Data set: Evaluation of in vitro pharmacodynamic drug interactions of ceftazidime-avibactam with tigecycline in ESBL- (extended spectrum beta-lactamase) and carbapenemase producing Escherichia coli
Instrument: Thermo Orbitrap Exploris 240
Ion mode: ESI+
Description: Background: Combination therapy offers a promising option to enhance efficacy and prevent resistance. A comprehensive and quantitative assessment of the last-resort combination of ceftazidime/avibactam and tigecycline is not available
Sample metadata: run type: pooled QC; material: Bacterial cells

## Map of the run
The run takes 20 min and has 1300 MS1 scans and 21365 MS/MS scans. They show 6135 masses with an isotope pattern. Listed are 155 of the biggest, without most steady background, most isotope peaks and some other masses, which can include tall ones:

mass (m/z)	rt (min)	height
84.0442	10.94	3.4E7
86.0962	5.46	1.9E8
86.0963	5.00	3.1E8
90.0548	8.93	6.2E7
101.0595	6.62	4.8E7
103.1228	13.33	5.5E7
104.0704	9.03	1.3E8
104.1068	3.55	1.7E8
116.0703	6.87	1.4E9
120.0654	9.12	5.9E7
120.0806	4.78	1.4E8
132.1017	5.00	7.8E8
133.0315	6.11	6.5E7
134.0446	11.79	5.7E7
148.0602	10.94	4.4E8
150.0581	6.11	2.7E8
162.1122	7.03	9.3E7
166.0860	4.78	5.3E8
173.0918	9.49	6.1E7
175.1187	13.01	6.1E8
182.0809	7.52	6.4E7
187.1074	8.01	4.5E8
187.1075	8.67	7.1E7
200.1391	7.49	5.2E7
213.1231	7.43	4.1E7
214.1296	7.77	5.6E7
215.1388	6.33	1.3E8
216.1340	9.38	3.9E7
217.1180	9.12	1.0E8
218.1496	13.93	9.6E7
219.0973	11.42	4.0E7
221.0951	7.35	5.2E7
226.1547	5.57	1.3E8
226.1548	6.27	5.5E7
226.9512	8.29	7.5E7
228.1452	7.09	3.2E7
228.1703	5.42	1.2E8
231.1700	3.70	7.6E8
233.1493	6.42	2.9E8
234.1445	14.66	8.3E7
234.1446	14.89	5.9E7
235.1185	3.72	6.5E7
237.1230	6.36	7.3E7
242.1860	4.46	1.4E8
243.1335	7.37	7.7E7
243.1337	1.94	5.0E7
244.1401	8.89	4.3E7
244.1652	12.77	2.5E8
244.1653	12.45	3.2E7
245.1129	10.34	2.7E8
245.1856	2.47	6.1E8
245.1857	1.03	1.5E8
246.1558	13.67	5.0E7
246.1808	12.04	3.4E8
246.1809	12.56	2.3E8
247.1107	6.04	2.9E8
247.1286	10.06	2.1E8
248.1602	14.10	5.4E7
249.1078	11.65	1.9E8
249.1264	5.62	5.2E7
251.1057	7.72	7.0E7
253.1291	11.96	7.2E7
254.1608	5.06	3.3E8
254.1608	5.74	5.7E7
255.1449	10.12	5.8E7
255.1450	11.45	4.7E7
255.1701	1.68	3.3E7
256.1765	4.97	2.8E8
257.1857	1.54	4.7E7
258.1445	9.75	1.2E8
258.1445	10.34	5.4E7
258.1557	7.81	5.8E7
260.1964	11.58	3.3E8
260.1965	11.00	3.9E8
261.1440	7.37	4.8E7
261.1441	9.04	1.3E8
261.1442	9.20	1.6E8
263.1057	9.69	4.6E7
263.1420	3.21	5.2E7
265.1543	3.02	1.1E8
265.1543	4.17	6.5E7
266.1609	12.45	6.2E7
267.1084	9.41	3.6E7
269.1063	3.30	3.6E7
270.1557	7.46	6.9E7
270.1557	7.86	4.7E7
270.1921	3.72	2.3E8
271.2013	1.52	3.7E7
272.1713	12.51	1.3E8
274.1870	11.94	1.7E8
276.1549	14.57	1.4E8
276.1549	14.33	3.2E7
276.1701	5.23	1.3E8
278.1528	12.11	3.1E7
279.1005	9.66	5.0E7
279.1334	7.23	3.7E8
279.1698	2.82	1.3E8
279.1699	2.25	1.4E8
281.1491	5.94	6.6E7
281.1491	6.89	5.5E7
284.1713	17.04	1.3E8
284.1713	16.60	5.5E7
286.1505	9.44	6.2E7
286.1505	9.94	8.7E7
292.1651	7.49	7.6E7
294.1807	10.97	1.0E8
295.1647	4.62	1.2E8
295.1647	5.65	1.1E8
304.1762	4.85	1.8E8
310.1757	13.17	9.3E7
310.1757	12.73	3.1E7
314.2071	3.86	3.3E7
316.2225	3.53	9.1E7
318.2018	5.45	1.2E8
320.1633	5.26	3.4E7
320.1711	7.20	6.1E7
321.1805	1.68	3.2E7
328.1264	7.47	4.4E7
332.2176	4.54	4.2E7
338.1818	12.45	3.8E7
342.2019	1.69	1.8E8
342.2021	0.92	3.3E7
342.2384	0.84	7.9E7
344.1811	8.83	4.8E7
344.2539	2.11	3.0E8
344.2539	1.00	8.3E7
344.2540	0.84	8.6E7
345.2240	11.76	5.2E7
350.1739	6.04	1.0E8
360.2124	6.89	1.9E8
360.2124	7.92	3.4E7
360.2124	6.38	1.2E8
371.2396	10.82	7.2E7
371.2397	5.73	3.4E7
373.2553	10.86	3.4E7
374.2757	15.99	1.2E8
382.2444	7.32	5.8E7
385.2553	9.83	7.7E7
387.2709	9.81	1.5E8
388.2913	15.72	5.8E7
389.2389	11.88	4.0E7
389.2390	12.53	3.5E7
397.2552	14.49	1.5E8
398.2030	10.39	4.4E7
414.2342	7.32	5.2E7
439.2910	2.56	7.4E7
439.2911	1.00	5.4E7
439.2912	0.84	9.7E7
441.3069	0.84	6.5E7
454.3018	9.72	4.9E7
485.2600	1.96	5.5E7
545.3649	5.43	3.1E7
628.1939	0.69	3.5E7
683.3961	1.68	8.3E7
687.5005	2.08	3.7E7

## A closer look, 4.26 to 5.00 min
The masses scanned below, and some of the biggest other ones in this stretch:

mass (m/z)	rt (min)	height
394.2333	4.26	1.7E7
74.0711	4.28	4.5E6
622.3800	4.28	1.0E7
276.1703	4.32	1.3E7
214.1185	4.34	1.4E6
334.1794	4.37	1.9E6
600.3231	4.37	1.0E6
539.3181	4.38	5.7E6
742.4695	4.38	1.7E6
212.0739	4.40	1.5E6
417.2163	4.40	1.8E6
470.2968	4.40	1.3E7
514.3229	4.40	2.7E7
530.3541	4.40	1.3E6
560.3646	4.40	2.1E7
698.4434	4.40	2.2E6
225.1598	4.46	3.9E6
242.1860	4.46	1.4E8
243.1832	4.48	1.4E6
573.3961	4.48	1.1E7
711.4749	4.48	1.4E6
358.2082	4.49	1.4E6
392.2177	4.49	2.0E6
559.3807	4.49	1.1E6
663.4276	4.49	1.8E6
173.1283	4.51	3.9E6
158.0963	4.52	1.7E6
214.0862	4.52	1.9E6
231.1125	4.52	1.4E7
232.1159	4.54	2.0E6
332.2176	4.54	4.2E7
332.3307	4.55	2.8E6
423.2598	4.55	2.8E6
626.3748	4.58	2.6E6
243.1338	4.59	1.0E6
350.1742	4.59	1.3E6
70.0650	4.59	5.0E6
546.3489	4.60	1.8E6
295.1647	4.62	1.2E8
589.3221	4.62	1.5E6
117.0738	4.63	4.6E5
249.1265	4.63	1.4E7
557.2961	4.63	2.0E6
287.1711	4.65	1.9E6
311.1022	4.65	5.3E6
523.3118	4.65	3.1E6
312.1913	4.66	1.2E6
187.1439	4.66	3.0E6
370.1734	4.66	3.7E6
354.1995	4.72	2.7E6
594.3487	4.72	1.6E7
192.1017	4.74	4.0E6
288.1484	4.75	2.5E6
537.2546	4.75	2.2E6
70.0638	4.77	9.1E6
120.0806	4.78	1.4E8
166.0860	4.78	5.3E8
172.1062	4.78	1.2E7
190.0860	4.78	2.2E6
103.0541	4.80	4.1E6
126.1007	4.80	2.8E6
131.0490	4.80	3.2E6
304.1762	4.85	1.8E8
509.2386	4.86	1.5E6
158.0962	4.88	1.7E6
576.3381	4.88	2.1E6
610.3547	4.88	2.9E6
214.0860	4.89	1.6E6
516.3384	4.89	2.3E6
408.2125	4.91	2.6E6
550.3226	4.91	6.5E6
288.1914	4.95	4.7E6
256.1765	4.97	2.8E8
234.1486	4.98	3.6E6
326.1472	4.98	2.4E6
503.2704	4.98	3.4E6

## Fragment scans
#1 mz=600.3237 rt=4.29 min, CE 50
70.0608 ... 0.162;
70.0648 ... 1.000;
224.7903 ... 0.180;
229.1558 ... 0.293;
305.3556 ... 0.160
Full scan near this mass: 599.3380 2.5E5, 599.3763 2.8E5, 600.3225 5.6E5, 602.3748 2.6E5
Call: Tentative composition C27H46N5O10+. This scan alone may not settle the call. Estimated probability 0.71.
Peak formulas, by exact mass: 70.0648 = C4H8N+

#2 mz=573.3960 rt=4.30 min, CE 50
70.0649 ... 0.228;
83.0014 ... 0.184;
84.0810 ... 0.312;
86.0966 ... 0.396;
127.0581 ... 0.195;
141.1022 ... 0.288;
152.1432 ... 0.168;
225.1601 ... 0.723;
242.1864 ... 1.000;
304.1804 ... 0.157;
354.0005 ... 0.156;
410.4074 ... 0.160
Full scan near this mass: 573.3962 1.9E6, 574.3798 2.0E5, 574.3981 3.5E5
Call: By mass alone: 152.1432 C10H18N+, 141.1022 C7H13N2O+, 86.0966 C5H12N+, 84.0810 C5H10N+, 70.0649 C4H8N+. Tentative formulas, best first: C27H53N6O7+ 0.30. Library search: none.

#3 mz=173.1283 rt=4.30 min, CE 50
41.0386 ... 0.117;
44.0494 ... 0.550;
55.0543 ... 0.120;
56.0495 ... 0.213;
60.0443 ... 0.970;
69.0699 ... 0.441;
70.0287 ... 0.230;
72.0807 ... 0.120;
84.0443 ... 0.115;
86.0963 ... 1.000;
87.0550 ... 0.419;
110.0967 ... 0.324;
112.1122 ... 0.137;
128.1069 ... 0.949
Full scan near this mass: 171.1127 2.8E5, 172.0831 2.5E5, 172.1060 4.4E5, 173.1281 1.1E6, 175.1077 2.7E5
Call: Likely formula C8H16N2O2 ([M+H]+, ion C8H17N2O2+). Estimated probability 0.70.
Peak formulas, by exact mass: 41.0386 = C3H5+; 44.0494 = C2H6N+; 55.0543 = C4H7+; 56.0495 = C3H6N+; 60.0443 = C2H6NO+; 69.0699 = C5H9+; 70.0287 = C3H4NO+; 72.0807 = C4H10N+; 84.0443 = C4H6NO+ (loss of C4H11NO); 86.0963 = C5H12N+ (loss of C3H5NO2); 87.0550 = C3H7N2O+ (loss of C5H10O); 110.0967 = C7H12N+ (loss of CH5NO2); 112.1122 = C7H14N+ (loss of CH3NO2); 128.1069 = C7H14NO+ (loss of CH3NO)

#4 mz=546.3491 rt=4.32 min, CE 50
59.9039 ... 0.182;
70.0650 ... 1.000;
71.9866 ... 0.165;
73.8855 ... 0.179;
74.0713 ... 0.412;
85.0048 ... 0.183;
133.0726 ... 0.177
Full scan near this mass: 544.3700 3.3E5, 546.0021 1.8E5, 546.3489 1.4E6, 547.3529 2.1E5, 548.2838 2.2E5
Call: By mass alone: 74.0713 C2H8N3+, 70.0650 C4H8N+. No formula scored well. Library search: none.

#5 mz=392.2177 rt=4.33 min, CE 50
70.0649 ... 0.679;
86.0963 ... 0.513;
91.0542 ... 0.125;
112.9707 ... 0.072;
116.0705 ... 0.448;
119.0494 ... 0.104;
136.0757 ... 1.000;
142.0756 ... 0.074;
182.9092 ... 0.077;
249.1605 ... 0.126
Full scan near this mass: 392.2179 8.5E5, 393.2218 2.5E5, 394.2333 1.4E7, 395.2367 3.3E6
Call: [M+H]+ of C20H29N3O5; a weak lead is Tyr-Ile-Pro, CCC(C)C(NC(=O)C(N)Cc1ccc(O)cc1)C(=O)N1CCCC1C(=O)O or something close to it. Estimated probability 0.53. Class: Carboxylic acids and derivatives.
Peak formulas, by exact mass: 70.0649 = C4H8N+; 86.0963 = C5H12N+; 91.0542 = C7H7+; 116.0705 = C5H10NO2+; 119.0494 = C8H7O+; 136.0757 = C8H10NO+; 249.1605 = C14H21N2O2+
Chance of each structure for C20H29N3O5 [M+H]+: Tyr-Ile-Pro, CCC(C)C(NC(=O)C(N)Cc1ccc(O)cc1)C(=O)N1CCCC1C(=O)O: 25%; Tyr-Leu-Pro, CC(C)CC(NC(=O)C(N)Cc1ccc(O)cc1)C(=O)N1CCCC1C(=O)O: 5%; Leu-Tyr-Pro, CC(C)CC(N)C(=O)NC(Cc1ccc(O)cc1)C(=O)N1CCCC1C(=O)O: 3%; Ile-Tyr-Pro, CCC(C)C(N)C(=O)NC(Cc1ccc(O)cc1)C(=O)N1CCCC1C(=O)O: 3%; something else: 64%

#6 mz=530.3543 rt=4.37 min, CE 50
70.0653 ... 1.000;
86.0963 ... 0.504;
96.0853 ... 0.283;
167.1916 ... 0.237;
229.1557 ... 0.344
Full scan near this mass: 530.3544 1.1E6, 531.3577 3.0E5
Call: By mass alone: 86.0963 C5H12N+, 70.0653 C4H8N+. No formula scored well. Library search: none.

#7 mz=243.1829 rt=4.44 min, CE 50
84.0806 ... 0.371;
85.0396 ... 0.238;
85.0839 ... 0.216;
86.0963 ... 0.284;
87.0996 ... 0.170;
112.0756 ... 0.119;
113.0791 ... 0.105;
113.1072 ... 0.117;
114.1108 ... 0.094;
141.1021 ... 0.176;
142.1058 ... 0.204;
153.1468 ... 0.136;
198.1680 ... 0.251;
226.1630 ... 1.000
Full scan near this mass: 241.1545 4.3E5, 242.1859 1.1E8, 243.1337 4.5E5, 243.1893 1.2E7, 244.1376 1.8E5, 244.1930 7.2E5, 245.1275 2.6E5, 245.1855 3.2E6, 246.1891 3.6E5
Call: By mass alone: 141.1021 C7H13N2O+, 113.1072 C6H13N2+, 112.0756 C6H10NO+, 86.0963 C5H12N+, 85.0396 C3H5N2O+, 84.0806 C5H10N+. No formula scored well. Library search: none. The spectrum may be mixed.

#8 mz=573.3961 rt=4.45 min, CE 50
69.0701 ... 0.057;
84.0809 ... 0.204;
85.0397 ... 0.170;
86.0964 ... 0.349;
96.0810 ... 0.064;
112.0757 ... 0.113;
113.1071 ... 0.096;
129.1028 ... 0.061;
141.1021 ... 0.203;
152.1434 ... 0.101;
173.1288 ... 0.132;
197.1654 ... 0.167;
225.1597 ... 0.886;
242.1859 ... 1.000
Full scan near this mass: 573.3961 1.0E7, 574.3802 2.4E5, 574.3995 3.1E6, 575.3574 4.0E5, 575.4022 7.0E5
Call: Tentative formulas, best first: C27H53N6O7+ 0.56. The first would be C27H52N6O7 as [M+H]+. Under C27H53N6O7+: fragments: 242.1859 C12H24N3O2+, 225.1597 C12H21N2O2+, 197.1654 C11H21N2O+, 173.1288 C8H17N2O2+, 152.1434 C10H18N+, 141.1021 C7H13N2O+, 129.1028 C6H13N2O+, 113.1071 C6H13N2+, 112.0757 C6H10NO+, 96.0810 C6H10N+, 86.0964 C5H12N+, 85.0397 C3H5N2O+, 84.0809 C5H10N+, 69.0701 C5H9+. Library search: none.

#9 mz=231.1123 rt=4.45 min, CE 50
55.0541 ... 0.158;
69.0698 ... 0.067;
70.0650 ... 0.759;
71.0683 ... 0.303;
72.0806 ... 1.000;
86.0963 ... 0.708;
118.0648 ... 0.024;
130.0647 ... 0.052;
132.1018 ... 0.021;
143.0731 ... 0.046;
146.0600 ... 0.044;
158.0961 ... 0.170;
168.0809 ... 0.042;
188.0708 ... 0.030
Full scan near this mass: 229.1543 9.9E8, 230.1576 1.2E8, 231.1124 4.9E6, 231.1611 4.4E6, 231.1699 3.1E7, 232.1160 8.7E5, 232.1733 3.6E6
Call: [M+H]+ of C13H14N2O2, probably Tetrahydroharman-3-carboxylic acid, CC1NC(C(=O)O)Cc2c1[nH]c1ccccc21. Estimated probability 0.83. The spectrum may be mixed.
Peak formulas, by exact mass: 55.0541 = C4H7+; 69.0698 = C5H9+; 70.0650 = C4H8N+; 72.0806 = C4H10N+; 130.0647 = C9H8N+ indolylmethyl (quinolinium); 146.0600 = C9H8NO+ (loss of C4H7NO); 158.0961 = C11H12N+ (loss of C2H3NO2); 168.0809 = C12H10N+ (loss of CH5NO2)
Chance of each structure for C13H14N2O2 [M+H]+: Tetrahydroharman-3-carboxylic acid, CC1NC(C(=O)O)Cc2c1[nH]c1ccccc21: 83%; something else: 17%

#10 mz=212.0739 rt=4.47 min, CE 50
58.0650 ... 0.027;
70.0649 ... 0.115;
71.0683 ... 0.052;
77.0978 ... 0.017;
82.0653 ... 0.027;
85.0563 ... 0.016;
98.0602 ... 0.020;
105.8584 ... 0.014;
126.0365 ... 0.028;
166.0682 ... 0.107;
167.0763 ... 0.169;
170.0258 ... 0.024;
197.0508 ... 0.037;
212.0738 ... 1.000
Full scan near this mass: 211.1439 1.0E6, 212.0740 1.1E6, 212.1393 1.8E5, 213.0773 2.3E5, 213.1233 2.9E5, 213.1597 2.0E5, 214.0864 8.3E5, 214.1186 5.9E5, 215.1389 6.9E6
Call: Precursor loses CH2O2 to 166.0682. Tentative formulas, best first: C10H14NO2S+ 0.82. The first would be C10H13NO2S as [M+H]+. Under C10H14NO2S+: assigned product ions: 166.0682 C9H12NS+, 126.0365 C6H8NS+, 98.0602 C5H8NO+, 82.0653 C5H8N+, 70.0649 C4H8N+, 58.0650 C3H8N+. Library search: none.

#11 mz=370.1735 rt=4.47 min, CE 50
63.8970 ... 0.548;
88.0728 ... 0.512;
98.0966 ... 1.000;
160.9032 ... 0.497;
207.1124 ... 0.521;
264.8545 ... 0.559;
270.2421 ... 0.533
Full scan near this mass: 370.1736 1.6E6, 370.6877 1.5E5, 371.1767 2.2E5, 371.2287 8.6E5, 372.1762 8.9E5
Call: Ion formula C15H29KN3O5+; adduct and structure open. Another ion of the same compound would help confirm this. Some main peaks are unassigned, so the spectrum may be mixed.

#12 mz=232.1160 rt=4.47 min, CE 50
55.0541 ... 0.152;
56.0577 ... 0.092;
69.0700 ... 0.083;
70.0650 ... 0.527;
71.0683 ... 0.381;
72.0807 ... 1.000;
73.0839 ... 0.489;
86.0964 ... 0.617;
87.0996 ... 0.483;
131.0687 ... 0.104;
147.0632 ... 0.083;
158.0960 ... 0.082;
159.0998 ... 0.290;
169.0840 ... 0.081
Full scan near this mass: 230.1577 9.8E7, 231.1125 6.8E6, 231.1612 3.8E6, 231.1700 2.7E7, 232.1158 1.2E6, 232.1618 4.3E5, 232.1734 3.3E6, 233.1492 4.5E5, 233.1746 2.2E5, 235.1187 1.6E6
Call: Ion formula C13H15N2O2+; adduct and structure open. The selected precursor is its M+1 isotope peak. The spectrum may be mixed.

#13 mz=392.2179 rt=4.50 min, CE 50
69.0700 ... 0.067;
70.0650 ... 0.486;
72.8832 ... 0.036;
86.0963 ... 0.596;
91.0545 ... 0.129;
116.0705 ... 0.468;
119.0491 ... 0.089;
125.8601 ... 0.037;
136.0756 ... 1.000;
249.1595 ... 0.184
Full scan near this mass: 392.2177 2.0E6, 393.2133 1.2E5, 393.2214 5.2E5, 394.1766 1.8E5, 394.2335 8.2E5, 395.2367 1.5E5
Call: [M+H]+ of C20H29N3O5; a weak lead is Tyr-Ile-Pro, CCC(C)C(NC(=O)C(N)Cc1ccc(O)cc1)C(=O)N1CCCC1C(=O)O or something close to it. Estimated probability 0.53.
Peak formulas, by exact mass: 69.0700 = C5H9+; 70.0650 = C4H8N+; 86.0963 = C5H12N+; 91.0545 = C7H7+; 116.0705 = C5H10NO2+; 119.0491 = C8H7O+; 136.0756 = C8H10NO+; 249.1595 = C14H21N2O2+
Chance of each structure for C20H29N3O5 [M+H]+: Tyr-Ile-Pro, CCC(C)C(NC(=O)C(N)Cc1ccc(O)cc1)C(=O)N1CCCC1C(=O)O: 25%; Tyr-Leu-Pro, CC(C)CC(NC(=O)C(N)Cc1ccc(O)cc1)C(=O)N1CCCC1C(=O)O: 5%; Leu-Tyr-Pro, CC(C)CC(N)C(=O)NC(Cc1ccc(O)cc1)C(=O)N1CCCC1C(=O)O: 3%; Ile-Tyr-Pro, CCC(C)C(N)C(=O)NC(Cc1ccc(O)cc1)C(=O)N1CCCC1C(=O)O: 3%; something else: 64%

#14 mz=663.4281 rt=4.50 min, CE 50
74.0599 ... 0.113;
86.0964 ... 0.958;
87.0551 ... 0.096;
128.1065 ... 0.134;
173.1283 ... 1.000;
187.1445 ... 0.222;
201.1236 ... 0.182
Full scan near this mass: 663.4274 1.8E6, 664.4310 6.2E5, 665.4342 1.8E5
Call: Tentative composition C30H59N6O10+. Estimated probability 0.63.
Peak formulas, by exact mass: 74.0599 = C3H8NO+; 86.0964 = C5H12N+; 87.0551 = C3H7N2O+; 128.1065 = C7H14NO+; 173.1283 = C8H17N2O2+; 187.1445 = C9H19N2O2+; 201.1236 = C9H17N2O3+
Chance of each structure for C15H29N3O5 [2M+H]+: Thr-Val-Leu, CC(C)CC(NC(=O)C(NC(=O)C(N)C(C)O)C(C)C)C(=O)O: 12%; something else: 88%

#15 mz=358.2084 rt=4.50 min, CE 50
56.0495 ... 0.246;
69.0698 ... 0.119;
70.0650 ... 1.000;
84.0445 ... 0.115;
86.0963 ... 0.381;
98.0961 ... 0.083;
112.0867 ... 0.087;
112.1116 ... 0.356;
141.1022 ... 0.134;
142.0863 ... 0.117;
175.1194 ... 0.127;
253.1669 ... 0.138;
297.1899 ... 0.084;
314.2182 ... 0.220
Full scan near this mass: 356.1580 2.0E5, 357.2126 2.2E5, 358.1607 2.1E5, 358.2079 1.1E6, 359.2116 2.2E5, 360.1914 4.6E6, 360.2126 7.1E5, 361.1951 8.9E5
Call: Likely formula C15H27N5O5 ([M+H]+, ion C15H28N5O5+). Estimated probability 0.81.
Peak formulas, by exact mass: 56.0495 = C3H6N+; 69.0698 = C5H9+; 70.0650 = C4H8N+; 84.0445 = C4H6NO+; 86.0963 = C5H12N+; 98.0961 = C6H12N+; 112.0867 = C5H10N3+; 112.1116 = C7H14N+; 141.1022 = C7H13N2O+; 142.0863 = C7H12NO2+; 175.1194 = C6H15N4O2+; 314.2182 = C14H28N5O3+ (loss of CO2)

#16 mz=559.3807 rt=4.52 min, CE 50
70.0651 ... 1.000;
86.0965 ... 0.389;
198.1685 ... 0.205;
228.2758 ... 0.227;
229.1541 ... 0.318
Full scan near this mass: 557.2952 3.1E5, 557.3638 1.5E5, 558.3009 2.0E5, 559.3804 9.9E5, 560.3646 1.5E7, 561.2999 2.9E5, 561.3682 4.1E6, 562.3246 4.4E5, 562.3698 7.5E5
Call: Likely formula C26H47N5O7 ([M+NH4]+, ion C26H51N6O7+). This scan alone may not settle the call. Estimated probability 0.72.
Peak formulas, by exact mass: 70.0651 = C4H8N+; 86.0965 = C5H12N+; 229.1541 = C11H21N2O3+

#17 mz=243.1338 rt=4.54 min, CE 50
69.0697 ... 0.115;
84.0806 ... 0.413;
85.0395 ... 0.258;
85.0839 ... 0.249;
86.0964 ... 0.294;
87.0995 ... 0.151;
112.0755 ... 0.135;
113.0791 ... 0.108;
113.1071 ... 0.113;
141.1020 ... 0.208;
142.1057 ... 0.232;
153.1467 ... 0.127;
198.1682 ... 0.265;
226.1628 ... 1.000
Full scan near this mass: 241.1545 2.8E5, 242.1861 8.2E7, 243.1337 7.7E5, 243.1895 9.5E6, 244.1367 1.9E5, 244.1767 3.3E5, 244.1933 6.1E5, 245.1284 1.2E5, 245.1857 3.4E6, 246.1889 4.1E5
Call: Ion formula C11H19N2O4+; adduct and structure open. This scan alone may not settle the call. Some main peaks are unassigned, so the spectrum may be mixed. The spectrum may be mixed.

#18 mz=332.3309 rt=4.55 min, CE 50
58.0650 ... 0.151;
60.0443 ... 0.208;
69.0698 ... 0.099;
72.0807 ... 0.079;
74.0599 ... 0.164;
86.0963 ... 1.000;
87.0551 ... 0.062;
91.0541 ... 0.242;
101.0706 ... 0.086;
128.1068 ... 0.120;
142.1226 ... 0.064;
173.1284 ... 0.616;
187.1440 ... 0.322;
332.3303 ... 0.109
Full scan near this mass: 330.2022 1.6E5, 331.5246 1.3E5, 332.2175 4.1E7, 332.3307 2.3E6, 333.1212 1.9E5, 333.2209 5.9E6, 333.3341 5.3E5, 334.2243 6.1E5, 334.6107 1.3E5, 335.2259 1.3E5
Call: Likely Benzyl-dimethyl-tetradecylammonium, CCCCCCCCCCCCCC[N+](C)(C)Cc1ccccc1 or a close isomer (C23H42N, [M]+). The spectrum may be mixed.

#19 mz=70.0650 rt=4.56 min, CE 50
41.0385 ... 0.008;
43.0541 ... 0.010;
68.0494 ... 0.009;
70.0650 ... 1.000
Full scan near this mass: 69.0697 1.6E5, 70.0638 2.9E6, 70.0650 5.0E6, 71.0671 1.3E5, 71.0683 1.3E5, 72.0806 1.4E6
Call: Ion formula C4H8N+; adduct and structure open. Estimated probability 0.99.
Peak formulas, by exact mass: 41.0385 = C3H5+ (loss of CH3N); 43.0541 = C3H7+ (loss of HCN); 70.0650 = C4H8N+ precursor

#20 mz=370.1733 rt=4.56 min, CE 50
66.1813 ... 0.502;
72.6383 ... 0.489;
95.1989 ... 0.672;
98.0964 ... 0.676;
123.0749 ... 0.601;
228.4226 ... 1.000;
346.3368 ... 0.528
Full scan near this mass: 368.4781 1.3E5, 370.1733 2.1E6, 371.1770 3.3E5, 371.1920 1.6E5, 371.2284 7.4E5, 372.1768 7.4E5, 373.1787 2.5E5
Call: Ion formula C15H29KN3O5+; adduct and structure open. Another ion of the same compound would help confirm this. Some main peaks are unassigned, so the spectrum may be mixed.

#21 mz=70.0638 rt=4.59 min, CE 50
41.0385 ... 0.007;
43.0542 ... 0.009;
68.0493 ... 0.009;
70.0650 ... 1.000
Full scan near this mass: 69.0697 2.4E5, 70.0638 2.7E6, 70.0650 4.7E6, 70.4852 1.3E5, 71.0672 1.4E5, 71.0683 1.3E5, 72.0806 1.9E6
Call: Tentative composition C4H8N+. Estimated probability 0.88.
Peak formulas, by exact mass: 41.0385 = C3H5+ (loss of CH3N); 43.0542 = C3H7+ (loss of HCN); 70.0650 = C4H8N+ precursor

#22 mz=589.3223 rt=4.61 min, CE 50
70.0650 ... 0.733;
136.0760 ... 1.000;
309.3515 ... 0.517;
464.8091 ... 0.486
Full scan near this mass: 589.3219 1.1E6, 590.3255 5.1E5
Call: Likely H-Tyr-Leu-OH, CC(C)CC(NC(=O)C(N)Cc1ccc(O)cc1)C(=O)O or a close isomer (C15H22N2O4, [2M+H]+). Another ion of the same compound would help confirm this. Estimated probability 0.75.
Peak formulas, by exact mass: 70.0650 = C4H8N+; 136.0760 = C8H10NO+

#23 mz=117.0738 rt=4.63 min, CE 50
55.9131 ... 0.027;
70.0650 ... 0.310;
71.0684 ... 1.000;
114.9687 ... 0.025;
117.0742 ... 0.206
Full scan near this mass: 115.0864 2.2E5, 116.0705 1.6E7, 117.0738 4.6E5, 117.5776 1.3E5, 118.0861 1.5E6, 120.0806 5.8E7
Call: Ion formula C5H10NO2+; adduct and structure open. The selected precursor is its M+1 isotope peak.

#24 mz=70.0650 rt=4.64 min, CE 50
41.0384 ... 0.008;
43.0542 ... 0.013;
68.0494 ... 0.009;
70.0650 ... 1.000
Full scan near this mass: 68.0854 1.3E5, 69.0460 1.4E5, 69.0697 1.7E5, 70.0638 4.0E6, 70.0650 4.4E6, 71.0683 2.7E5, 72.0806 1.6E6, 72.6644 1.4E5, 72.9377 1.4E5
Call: Ion formula C4H8N+; adduct and structure open. Estimated probability 0.99.
Peak formulas, by exact mass: 41.0384 = C3H5+ (loss of CH3N); 43.0542 = C3H7+ (loss of HCN); 70.0650 = C4H8N+ precursor

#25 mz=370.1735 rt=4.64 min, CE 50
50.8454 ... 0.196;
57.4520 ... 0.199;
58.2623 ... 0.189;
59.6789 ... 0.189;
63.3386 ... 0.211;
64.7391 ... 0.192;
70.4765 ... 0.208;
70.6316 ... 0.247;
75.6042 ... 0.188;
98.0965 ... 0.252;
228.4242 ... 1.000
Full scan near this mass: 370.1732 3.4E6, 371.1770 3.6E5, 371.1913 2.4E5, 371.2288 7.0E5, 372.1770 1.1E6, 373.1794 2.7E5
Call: Ion formula C15H29KN3O5+; adduct and structure open. Another ion of the same compound would help confirm this. Some main peaks are unassigned, so the spectrum may be mixed.

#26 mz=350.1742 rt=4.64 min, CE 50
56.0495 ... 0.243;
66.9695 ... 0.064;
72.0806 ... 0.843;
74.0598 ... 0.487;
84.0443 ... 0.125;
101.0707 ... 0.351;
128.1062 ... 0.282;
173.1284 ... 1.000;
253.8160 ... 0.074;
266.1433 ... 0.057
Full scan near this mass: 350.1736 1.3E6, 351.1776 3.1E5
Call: [M+H]+ of C14H27N3O5S; a weak lead is Thr-Val-Met, CSCCC(NC(=O)C(NC(=O)C(N)C(C)O)C(C)C)C(=O)O or something close to it. Estimated probability 0.67.
Peak formulas, by exact mass: 56.0495 = C3H6N+; 72.0806 = C4H10N+; 74.0598 = C3H8NO+; 84.0443 = C4H6NO+; 101.0707 = C4H9N2O+; 128.1062 = C7H14NO+; 173.1284 = C8H17N2O2+

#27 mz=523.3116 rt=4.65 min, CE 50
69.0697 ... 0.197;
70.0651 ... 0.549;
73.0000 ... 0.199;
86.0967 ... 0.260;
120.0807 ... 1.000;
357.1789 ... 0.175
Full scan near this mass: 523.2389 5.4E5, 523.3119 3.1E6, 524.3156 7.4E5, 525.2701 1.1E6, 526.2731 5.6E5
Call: By mass alone: 120.0807 C8H10N+, 86.0967 C5H12N+, 70.0651 C4H8N+, 69.0697 C5H9+. Tentative formulas, best first: C26H43N4O7+ 0.27. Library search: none.

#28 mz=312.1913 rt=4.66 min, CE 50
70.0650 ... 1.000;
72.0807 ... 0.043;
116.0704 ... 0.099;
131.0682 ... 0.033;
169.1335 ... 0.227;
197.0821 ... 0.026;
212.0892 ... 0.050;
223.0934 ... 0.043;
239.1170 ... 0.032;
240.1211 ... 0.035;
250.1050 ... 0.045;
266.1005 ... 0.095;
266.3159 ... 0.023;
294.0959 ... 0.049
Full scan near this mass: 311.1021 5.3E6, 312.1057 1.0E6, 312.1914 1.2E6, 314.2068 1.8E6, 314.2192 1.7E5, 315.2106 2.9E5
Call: [M+H]+ of C15H25N3O4; a weak lead is Pro-Val-Pro, CC(C)C(NC(=O)C1CCCN1)C(=O)N1CCCC1C(=O)O or something close to it. Estimated probability 0.62.
Peak formulas, by exact mass: 70.0650 = C4H8N+; 72.0807 = C4H10N+; 116.0704 = C5H10NO2+; 169.1335 = C9H17N2O+

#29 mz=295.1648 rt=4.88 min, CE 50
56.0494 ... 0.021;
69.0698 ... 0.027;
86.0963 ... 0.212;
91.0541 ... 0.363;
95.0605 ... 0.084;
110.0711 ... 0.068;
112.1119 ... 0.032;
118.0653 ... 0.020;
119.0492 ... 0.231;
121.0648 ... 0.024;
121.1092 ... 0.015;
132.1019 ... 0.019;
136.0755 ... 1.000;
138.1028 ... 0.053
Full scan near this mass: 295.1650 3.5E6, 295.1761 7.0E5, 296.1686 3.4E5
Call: This mass peaks at the same time as that of scan 22, and together they fit one molecule, C15H22N2O4, as [2M+H]+ there and [M+H]+ here. Without that clue: Level 3: C15H22N2O4 | [M+H]+ | H-Tyr-Ile-OH or isomer | CCC(C)C(NC(=O)C(N)Cc1ccc(O)cc1)C(=O)O The isomer H-Tyr-Leu-OH (CC(C)CC(NC(=O)C(N)Cc1ccc(O)cc1)C(=O)O) fits about as well.
Peak formulas, by exact mass: 86.0963 = C5H12N+; 91.0541 = C7H7+; 119.0492 = C8H7O+; 121.0648 = C8H9O+; 132.1019 = C6H14NO2+; 136.0755 = C8H10NO+

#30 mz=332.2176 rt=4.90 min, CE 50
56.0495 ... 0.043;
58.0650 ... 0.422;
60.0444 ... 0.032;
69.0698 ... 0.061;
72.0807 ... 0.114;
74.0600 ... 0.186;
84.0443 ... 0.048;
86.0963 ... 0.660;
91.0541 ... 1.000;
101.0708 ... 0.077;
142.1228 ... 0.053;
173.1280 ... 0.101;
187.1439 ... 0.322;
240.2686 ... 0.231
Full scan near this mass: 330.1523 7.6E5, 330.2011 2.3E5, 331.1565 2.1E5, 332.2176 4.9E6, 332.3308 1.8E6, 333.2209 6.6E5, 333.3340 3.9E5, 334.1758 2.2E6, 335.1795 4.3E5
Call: Likely formula C15H29N3O5 ([M+H]+, ion C15H30N3O5+). Estimated probability 0.98.
Peak formulas, by exact mass: 56.0495 = C3H6N+; 58.0650 = C3H8N+; 69.0698 = C5H9+; 72.0807 = C4H10N+; 74.0600 = C3H8NO+; 84.0443 = C4H6NO+; 86.0963 = C5H12N+; 91.0541 = C7H7+; 101.0708 = C4H9N2O+; 142.1228 = C8H16NO+; 173.1280 = C8H17N2O2+; 187.1439 = C9H19N2O2+
Chance of each structure for C15H29N3O5 [M+H]+: Ile-Thr-Val, CCC(C)C(N)C(=O)NC(C(=O)NC(C(=O)O)C(C)C)C(C)O: 50%; Leu-Thr-Val, CC(C)CC(N)C(=O)NC(C(=O)NC(C(=O)O)C(C)C)C(C)O: 8%; something else: 42%

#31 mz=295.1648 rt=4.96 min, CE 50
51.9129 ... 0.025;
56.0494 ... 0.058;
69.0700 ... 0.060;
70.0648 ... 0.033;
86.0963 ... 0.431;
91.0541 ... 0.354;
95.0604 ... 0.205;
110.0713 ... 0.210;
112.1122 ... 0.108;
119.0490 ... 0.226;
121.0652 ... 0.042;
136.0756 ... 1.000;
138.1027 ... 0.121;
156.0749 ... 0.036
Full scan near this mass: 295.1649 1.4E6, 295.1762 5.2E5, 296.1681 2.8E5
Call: This mass peaks at the same time as that of scan 22, and together they fit one molecule, C15H22N2O4, as [2M+H]+ there and [M+H]+ here. From this scan alone: [M+H]+ of C15H22N2O4; a weak lead is H-Tyr-Ile-OH, CCC(C)C(NC(=O)C(N)Cc1ccc(O)cc1)C(=O)O or something close to it. Estimated probability 0.63. Class: Carboxylic acids and derivatives.
Peak formulas, by exact mass: 56.0494 = C3H6N+; 69.0700 = C5H9+; 86.0963 = C5H12N+; 91.0541 = C7H7+; 95.0604 = C5H7N2+; 112.1122 = C7H14N+; 119.0490 = C8H7O+; 121.0652 = C8H9O+; 136.0756 = C8H10NO+
Chance of each structure for C15H22N2O4 [M+H]+: H-Tyr-Ile-OH, CCC(C)C(NC(=O)C(N)Cc1ccc(O)cc1)C(=O)O: 26%; H-Tyr-Leu-OH, CC(C)CC(NC(=O)C(N)Cc1ccc(O)cc1)C(=O)O: 7%; something else: 67%

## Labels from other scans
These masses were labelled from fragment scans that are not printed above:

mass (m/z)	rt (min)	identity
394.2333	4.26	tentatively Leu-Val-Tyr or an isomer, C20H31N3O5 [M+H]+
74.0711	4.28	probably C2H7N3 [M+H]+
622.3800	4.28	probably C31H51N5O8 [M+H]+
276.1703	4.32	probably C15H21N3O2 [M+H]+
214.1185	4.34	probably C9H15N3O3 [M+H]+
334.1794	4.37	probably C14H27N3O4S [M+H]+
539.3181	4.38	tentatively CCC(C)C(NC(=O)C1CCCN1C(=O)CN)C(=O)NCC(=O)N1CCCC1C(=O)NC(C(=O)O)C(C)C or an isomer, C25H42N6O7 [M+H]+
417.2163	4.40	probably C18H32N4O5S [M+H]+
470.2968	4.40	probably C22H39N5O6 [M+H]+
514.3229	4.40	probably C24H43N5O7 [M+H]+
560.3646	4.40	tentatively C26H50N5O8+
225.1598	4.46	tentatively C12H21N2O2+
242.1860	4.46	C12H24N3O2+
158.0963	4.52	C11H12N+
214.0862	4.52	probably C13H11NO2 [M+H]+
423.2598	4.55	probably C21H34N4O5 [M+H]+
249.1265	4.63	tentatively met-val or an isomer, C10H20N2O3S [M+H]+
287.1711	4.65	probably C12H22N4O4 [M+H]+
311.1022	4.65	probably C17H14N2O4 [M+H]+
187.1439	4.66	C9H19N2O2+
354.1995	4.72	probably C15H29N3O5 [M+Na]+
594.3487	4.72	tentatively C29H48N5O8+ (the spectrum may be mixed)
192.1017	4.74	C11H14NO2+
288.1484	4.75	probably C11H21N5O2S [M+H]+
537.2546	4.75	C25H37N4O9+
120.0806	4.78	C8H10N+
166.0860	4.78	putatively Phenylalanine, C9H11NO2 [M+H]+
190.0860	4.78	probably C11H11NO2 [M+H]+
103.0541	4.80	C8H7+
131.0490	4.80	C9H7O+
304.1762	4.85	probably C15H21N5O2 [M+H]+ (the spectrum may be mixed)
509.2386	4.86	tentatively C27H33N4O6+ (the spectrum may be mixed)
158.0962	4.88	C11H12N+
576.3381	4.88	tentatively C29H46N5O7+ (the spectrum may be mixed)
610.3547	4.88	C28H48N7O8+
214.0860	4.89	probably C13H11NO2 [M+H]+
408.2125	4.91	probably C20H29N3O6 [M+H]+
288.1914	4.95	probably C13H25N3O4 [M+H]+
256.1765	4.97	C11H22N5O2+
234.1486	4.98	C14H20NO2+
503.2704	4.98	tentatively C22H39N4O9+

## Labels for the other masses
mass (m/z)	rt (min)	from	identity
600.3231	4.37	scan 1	tentatively C27H46N5O10+
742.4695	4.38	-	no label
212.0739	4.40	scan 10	no label
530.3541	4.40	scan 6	no label
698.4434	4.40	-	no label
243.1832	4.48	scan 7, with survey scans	probably an isotope peak of 242.1860
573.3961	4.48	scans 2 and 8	no label
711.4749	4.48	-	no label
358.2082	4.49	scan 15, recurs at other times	probably C15H27N5O5 [M+H]+ (perhaps background, or a peak's tail)
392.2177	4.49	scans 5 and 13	tentatively Tyr-Ile-Pro or an isomer, C20H29N3O5 [M+H]+
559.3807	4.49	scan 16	probably C26H47N5O7 [M+NH4]+
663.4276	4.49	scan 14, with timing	probably [2M+H]+ of the molecule that gives 332.2176 (C15H29N3O5)
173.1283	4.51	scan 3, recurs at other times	probably C8H16N2O2 [M+H]+ (perhaps background, or a peak's tail)
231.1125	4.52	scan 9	likely Tetrahydroharman-3-carboxylic acid, C13H14N2O2 [M+H]+ (the spectrum may be mixed)
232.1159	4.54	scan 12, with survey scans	probably an isotope peak of 231.1125
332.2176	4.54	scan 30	probably C15H29N3O5 [M+H]+
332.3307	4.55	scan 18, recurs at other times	likely Benzyl-dimethyl-tetradecylammonium or an isomer, C23H42N [M]+ (the spectrum may be mixed), usually a lab contaminant (perhaps background, or a peak's tail)
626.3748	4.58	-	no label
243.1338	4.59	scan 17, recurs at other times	probably C11H19N2O4+ (the spectrum may be mixed) (perhaps background, or a peak's tail)
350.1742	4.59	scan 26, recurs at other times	tentatively Thr-Val-Met or an isomer, C14H27N3O5S [M+H]+ (perhaps background, or a peak's tail)
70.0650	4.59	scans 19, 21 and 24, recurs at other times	C4H8N+ (perhaps background, or a peak's tail)
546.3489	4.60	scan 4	no label
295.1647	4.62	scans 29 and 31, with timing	tentatively H-Tyr-Ile-OH or an isomer, C15H22N2O4 [M+H]+, though it may just be [M+H]+ of the molecule that gives 589.3221 (likely H-Tyr-Leu-OH or an isomer)
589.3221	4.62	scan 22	likely H-Tyr-Leu-OH or an isomer, C15H22N2O4 [2M+H]+
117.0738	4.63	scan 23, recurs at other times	perhaps an isotope peak of C5H10NO2+ (perhaps background, or a peak's tail)
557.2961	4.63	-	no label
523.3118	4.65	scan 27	no label
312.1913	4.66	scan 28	tentatively Pro-Val-Pro or an isomer, C15H25N3O4 [M+H]+
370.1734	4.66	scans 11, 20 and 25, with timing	probably [M+K]+ of the molecule that gives 354.1995 (C15H29N3O5)
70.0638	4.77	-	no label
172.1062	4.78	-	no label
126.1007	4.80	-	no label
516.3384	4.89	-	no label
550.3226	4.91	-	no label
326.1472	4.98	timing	probably [M+K]+ of the molecule that gives 288.1914 (C13H25N3O4)

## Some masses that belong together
- At 4.54 min, 2 masses probably come from one molecule, C15H29N3O5: 332.2176 [M+H]+ and 663.4276 [2M+H]+.
- At 4.72 min, 2 masses probably come from one molecule, C15H29N3O5: 354.1995 [M+Na]+ and 370.1734 [M+K]+.
- At 4.95 min, 2 masses probably come from one molecule, C13H25N3O4: 288.1914 [M+H]+ and 326.1472 [M+K]+.